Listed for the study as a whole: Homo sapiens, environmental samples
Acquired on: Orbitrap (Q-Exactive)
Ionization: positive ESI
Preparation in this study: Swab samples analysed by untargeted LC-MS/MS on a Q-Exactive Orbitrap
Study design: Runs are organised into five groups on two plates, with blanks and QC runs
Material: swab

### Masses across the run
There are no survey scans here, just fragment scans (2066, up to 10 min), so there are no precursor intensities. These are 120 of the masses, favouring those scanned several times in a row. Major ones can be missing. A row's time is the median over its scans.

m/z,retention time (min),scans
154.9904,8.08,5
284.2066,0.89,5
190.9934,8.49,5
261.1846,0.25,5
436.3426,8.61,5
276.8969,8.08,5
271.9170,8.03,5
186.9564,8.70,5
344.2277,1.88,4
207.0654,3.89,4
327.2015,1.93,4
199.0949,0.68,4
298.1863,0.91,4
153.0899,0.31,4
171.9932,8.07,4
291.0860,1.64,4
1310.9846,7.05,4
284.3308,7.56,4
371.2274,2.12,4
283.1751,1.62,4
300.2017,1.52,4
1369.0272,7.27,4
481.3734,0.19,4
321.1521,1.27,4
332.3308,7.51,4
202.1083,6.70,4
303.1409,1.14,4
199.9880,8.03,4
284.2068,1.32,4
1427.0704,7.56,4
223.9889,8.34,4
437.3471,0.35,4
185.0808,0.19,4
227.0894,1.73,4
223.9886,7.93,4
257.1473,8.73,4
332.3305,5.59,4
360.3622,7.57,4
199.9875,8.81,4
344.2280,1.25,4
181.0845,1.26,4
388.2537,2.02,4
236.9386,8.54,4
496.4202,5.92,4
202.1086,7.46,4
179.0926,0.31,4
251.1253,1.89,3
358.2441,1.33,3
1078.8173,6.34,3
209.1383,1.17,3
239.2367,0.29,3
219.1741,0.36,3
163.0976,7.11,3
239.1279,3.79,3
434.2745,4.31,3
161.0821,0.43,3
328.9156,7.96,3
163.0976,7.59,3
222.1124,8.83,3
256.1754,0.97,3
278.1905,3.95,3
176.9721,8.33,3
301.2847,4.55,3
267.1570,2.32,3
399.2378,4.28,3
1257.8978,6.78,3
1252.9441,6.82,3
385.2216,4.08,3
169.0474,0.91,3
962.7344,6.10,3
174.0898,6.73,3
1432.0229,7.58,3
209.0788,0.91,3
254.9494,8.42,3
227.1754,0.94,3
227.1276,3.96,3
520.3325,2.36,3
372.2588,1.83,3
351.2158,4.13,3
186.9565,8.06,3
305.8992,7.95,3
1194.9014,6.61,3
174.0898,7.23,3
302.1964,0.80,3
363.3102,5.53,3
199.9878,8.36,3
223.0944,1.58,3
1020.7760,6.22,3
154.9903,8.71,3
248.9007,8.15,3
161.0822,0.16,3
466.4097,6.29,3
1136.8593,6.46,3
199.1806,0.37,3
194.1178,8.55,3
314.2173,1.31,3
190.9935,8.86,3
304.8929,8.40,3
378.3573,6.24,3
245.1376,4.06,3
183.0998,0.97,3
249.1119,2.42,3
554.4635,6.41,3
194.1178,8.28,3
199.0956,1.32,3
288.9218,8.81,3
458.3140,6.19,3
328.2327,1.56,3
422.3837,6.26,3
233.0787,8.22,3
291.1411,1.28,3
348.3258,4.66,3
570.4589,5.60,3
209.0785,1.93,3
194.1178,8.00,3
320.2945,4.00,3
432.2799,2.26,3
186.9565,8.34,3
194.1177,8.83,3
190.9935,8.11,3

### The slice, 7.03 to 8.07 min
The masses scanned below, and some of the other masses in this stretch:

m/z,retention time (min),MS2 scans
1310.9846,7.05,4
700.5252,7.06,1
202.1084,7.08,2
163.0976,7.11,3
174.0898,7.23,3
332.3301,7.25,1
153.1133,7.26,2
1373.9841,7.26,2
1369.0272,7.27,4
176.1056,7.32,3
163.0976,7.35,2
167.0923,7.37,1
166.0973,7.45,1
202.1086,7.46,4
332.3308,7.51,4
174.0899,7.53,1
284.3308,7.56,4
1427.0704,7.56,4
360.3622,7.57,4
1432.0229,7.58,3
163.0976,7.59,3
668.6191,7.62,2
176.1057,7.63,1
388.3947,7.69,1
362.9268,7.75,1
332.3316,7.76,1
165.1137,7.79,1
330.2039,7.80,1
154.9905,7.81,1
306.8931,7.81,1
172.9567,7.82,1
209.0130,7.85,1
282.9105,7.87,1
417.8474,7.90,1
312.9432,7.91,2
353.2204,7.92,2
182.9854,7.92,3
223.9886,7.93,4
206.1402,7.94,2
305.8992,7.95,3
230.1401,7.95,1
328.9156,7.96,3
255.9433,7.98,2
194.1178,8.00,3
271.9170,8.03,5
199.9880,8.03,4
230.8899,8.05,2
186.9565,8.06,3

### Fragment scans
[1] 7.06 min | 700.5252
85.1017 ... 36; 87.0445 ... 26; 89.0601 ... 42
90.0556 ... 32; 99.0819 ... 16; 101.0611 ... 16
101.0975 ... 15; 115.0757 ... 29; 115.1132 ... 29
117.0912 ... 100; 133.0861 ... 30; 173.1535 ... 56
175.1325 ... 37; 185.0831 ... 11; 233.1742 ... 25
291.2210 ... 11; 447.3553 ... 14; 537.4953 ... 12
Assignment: Best ion formula, uncertain: C35H74NO12+.
Fragment ions:
- 85.1017: C6H13+
- 87.0445: C4H7O2+
- 89.0601: C4H9O2+
- 115.0757: C6H11O2+
- 117.0912: C6H13O2+
- 173.1535: C10H21O2+
- 175.1325: C9H19O3+
- 185.0831: C12H11NO+•
- 233.1742: C12H25O4+

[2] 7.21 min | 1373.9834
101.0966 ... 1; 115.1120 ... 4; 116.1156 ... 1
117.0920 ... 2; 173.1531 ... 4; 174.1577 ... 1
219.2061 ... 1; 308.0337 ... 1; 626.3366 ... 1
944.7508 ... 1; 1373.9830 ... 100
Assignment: Low-mass fragments fit 115.1120 C7H15O+, 101.0966 C6H13O+.

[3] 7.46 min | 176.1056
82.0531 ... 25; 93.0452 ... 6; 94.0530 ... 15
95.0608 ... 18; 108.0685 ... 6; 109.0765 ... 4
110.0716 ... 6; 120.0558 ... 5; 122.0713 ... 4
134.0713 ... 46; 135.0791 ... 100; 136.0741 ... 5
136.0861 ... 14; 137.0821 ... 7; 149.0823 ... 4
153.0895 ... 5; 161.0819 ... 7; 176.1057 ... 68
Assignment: Low-mass fragments fit 134.0713 C7H8N3+.

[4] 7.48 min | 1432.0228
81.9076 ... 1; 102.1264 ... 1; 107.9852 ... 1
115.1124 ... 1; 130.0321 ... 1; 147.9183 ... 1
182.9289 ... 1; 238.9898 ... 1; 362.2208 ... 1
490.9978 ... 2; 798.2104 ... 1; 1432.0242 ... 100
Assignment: Best ion formula, uncertain: C77H150NaO17P2+.

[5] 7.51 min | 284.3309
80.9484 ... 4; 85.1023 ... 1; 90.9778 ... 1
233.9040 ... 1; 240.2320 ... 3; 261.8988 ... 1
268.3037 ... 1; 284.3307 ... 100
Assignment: The ion is C19H42N+. A better scan would help confirm this.

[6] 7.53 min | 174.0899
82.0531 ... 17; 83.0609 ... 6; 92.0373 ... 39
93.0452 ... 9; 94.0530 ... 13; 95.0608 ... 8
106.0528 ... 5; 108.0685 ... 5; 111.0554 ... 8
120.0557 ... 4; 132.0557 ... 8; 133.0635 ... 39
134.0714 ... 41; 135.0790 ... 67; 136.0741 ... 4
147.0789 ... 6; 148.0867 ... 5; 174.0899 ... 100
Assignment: Low-mass fragments fit 134.0714 C7H8N3+, 132.0557 C7H6N3+, 120.0557 C6H6N3+, 95.0608 C5H7N2+.

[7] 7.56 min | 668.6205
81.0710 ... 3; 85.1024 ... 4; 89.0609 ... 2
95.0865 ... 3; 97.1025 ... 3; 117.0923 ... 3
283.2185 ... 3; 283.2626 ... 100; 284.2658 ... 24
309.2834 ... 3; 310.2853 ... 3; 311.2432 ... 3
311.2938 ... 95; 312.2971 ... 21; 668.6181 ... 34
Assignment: Ranked ion formulas (unconfirmed): C41H82NO5+, score 0.42.

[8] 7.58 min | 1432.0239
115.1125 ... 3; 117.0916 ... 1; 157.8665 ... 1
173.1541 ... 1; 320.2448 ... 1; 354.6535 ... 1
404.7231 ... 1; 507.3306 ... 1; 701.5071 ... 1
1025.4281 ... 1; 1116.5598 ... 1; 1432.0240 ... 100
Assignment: Low-mass fragments fit 173.1541 C10H21O2+, 117.0916 C6H13O2+, 115.1125 C7H15O+.

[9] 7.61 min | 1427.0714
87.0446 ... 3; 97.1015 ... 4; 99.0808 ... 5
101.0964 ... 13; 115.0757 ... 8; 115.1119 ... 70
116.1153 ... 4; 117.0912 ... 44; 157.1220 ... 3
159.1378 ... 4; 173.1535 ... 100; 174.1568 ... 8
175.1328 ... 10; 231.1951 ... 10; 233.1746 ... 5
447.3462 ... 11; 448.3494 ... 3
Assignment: Low-mass fragments fit 117.0912 C6H13O2+, 115.1119 C7H15O+, 115.0757 C6H11O2+, 101.0964 C6H13O+, 99.0808 C6H11O+.

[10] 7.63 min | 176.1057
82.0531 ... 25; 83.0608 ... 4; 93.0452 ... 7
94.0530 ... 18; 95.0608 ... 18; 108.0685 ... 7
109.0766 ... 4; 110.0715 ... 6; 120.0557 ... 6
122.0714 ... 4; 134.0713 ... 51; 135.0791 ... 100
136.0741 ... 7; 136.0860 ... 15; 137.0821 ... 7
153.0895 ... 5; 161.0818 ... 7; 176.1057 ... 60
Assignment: Low-mass fragments fit 134.0713 C7H8N3+, 120.0557 C6H6N3+.

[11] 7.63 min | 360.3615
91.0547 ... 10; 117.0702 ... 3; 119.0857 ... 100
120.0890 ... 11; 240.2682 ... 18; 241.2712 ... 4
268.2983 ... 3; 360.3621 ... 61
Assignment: [M]+ of C25H46N; a weak lead is (4-ethylphenyl)methyl-dimethyl-tetradecylazanium, CCCCCCCCCCCCCC[N+](C)(C)Cc1ccc(CC)cc1 or something close to it. Likely class: Benzene and substituted derivatives.
Fragment ions:
- 91.0547: C7H7+
- 119.0857: C9H11+
- 240.2682: C16H34N+ (loss of C9H12)
- 360.3621: C25H46N+ precursor

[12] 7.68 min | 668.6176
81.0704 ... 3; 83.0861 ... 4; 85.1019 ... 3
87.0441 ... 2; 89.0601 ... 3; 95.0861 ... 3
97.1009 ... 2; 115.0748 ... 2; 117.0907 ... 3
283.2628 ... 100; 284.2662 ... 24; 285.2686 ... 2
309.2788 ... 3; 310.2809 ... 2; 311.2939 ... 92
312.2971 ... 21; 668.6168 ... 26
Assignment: Best ion formula, uncertain: C41H82NO5+.
Fragment ions:
- 283.2628: C18H35O2+
- 311.2939: C20H39O2+
- 668.6168: C41H82NO5+ precursor

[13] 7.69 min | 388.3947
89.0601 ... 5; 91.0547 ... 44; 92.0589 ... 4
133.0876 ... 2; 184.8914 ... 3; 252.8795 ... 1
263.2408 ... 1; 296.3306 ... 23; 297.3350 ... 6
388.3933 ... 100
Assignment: Best ion formula, uncertain: C27H50N+. A better scan would help confirm this.
Fragment ions:
- 91.0547: C7H7+
- 296.3306: C20H42N+ (loss of C7H8)
- 388.3933: C27H50N+ precursor

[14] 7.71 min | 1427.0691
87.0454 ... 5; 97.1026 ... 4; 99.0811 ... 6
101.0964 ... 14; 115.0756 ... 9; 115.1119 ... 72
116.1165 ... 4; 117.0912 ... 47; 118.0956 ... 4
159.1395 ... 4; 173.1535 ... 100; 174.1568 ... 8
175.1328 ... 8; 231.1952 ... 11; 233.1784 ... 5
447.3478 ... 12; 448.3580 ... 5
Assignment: Low-mass fragments fit 117.0912 C6H13O2+, 115.1119 C7H15O+, 115.0756 C6H11O2+, 101.0964 C6H13O+, 99.0811 C6H11O+.

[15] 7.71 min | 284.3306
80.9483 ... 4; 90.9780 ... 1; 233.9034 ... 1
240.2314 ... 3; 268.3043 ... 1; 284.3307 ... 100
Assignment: Best ion formula, uncertain: C19H42N+.

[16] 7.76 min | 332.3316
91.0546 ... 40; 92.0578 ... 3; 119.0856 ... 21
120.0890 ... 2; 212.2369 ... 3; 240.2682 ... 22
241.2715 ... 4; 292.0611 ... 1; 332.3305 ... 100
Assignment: [M]+ of C23H42N; a weak lead is Benzyl-dimethyl-tetradecylammonium, CCCCCCCCCCCCCC[N+](C)(C)Cc1ccccc1 or something close to it. Likely class: Benzene and substituted derivatives.
Fragment ions:
- 91.0546: C7H7+
- 119.0856: C9H11+
- 212.2369: C14H30N+ (loss of C9H12)
- 240.2682: C16H34N+ (loss of C7H8)
- 332.3305: C23H42N+ precursor

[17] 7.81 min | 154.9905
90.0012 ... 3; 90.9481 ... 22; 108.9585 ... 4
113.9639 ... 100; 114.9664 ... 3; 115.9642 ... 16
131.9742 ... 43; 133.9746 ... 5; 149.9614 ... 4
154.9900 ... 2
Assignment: Likely inorganic or metal-containing ion.

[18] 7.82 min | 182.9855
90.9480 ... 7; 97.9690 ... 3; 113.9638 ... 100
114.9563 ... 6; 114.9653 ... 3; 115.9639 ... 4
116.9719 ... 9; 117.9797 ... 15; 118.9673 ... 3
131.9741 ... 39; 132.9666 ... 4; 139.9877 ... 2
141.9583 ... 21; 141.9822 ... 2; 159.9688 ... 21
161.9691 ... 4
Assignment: Likely inorganic or metal-containing ion.

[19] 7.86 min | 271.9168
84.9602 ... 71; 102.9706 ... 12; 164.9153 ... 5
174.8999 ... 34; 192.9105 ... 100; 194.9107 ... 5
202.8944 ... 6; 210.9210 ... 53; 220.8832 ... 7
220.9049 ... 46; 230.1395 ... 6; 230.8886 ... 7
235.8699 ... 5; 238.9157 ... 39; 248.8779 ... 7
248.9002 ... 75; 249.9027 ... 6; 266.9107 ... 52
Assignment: Likely inorganic or metal-containing ion.

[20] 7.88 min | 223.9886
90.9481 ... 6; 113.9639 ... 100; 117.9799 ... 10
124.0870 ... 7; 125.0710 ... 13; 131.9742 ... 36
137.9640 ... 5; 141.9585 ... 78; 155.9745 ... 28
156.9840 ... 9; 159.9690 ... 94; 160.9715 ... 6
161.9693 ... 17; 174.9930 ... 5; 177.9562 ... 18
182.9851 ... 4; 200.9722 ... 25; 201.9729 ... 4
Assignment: Likely inorganic or metal-containing ion.

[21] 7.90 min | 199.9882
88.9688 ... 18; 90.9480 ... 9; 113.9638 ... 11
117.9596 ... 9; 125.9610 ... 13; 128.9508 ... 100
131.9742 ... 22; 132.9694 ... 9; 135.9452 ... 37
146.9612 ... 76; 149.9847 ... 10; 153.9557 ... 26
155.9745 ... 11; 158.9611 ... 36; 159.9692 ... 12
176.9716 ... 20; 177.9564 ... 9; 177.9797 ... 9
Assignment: Likely inorganic or metal-containing ion.

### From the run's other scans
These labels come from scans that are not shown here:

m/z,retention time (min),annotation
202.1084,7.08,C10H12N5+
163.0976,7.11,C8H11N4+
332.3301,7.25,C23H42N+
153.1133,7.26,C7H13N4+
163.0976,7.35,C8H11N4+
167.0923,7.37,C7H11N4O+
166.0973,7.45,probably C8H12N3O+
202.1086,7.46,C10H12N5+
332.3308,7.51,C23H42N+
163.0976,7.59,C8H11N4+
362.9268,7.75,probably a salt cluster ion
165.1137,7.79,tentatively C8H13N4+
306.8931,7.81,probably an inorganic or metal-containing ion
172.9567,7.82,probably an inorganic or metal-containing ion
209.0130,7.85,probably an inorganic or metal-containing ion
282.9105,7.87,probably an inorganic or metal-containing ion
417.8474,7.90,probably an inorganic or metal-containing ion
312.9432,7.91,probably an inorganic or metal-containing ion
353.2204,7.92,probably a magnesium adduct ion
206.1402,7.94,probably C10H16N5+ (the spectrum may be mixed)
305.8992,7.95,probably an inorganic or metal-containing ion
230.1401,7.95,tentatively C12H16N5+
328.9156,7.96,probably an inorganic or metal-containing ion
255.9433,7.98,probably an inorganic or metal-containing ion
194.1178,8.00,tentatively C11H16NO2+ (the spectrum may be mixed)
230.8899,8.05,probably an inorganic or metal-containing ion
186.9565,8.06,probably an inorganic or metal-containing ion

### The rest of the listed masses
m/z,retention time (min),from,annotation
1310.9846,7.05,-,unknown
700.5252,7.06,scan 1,tentatively C35H74NO12+
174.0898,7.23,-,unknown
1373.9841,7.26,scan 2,unknown
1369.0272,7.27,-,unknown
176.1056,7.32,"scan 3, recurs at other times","unknown (perhaps background, or a peak's tail)"
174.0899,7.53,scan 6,unknown
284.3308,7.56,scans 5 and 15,probably C19H42N+
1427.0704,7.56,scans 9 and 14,unknown
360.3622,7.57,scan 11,"tentatively (4-ethylphenyl)methyl-dimethyl-tetradecylazanium or an isomer, C25H46N [M]+, usually a lab contaminant"
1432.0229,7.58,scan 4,tentatively C77H150NaO17P2+
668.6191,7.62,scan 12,tentatively C41H82NO5+
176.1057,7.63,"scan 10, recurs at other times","unknown (perhaps background, or a peak's tail)"
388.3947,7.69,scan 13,tentatively C27H50N+
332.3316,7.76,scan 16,"tentatively Benzyl-dimethyl-tetradecylammonium or an isomer, C23H42N [M]+, usually a lab contaminant"
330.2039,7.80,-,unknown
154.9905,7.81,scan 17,probably an inorganic or metal-containing ion
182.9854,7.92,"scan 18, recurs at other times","probably an inorganic or metal-containing ion (perhaps background, or a peak's tail)"
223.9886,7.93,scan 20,probably an inorganic or metal-containing ion
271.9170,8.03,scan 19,probably an inorganic or metal-containing ion
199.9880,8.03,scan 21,probably an inorganic or metal-containing ion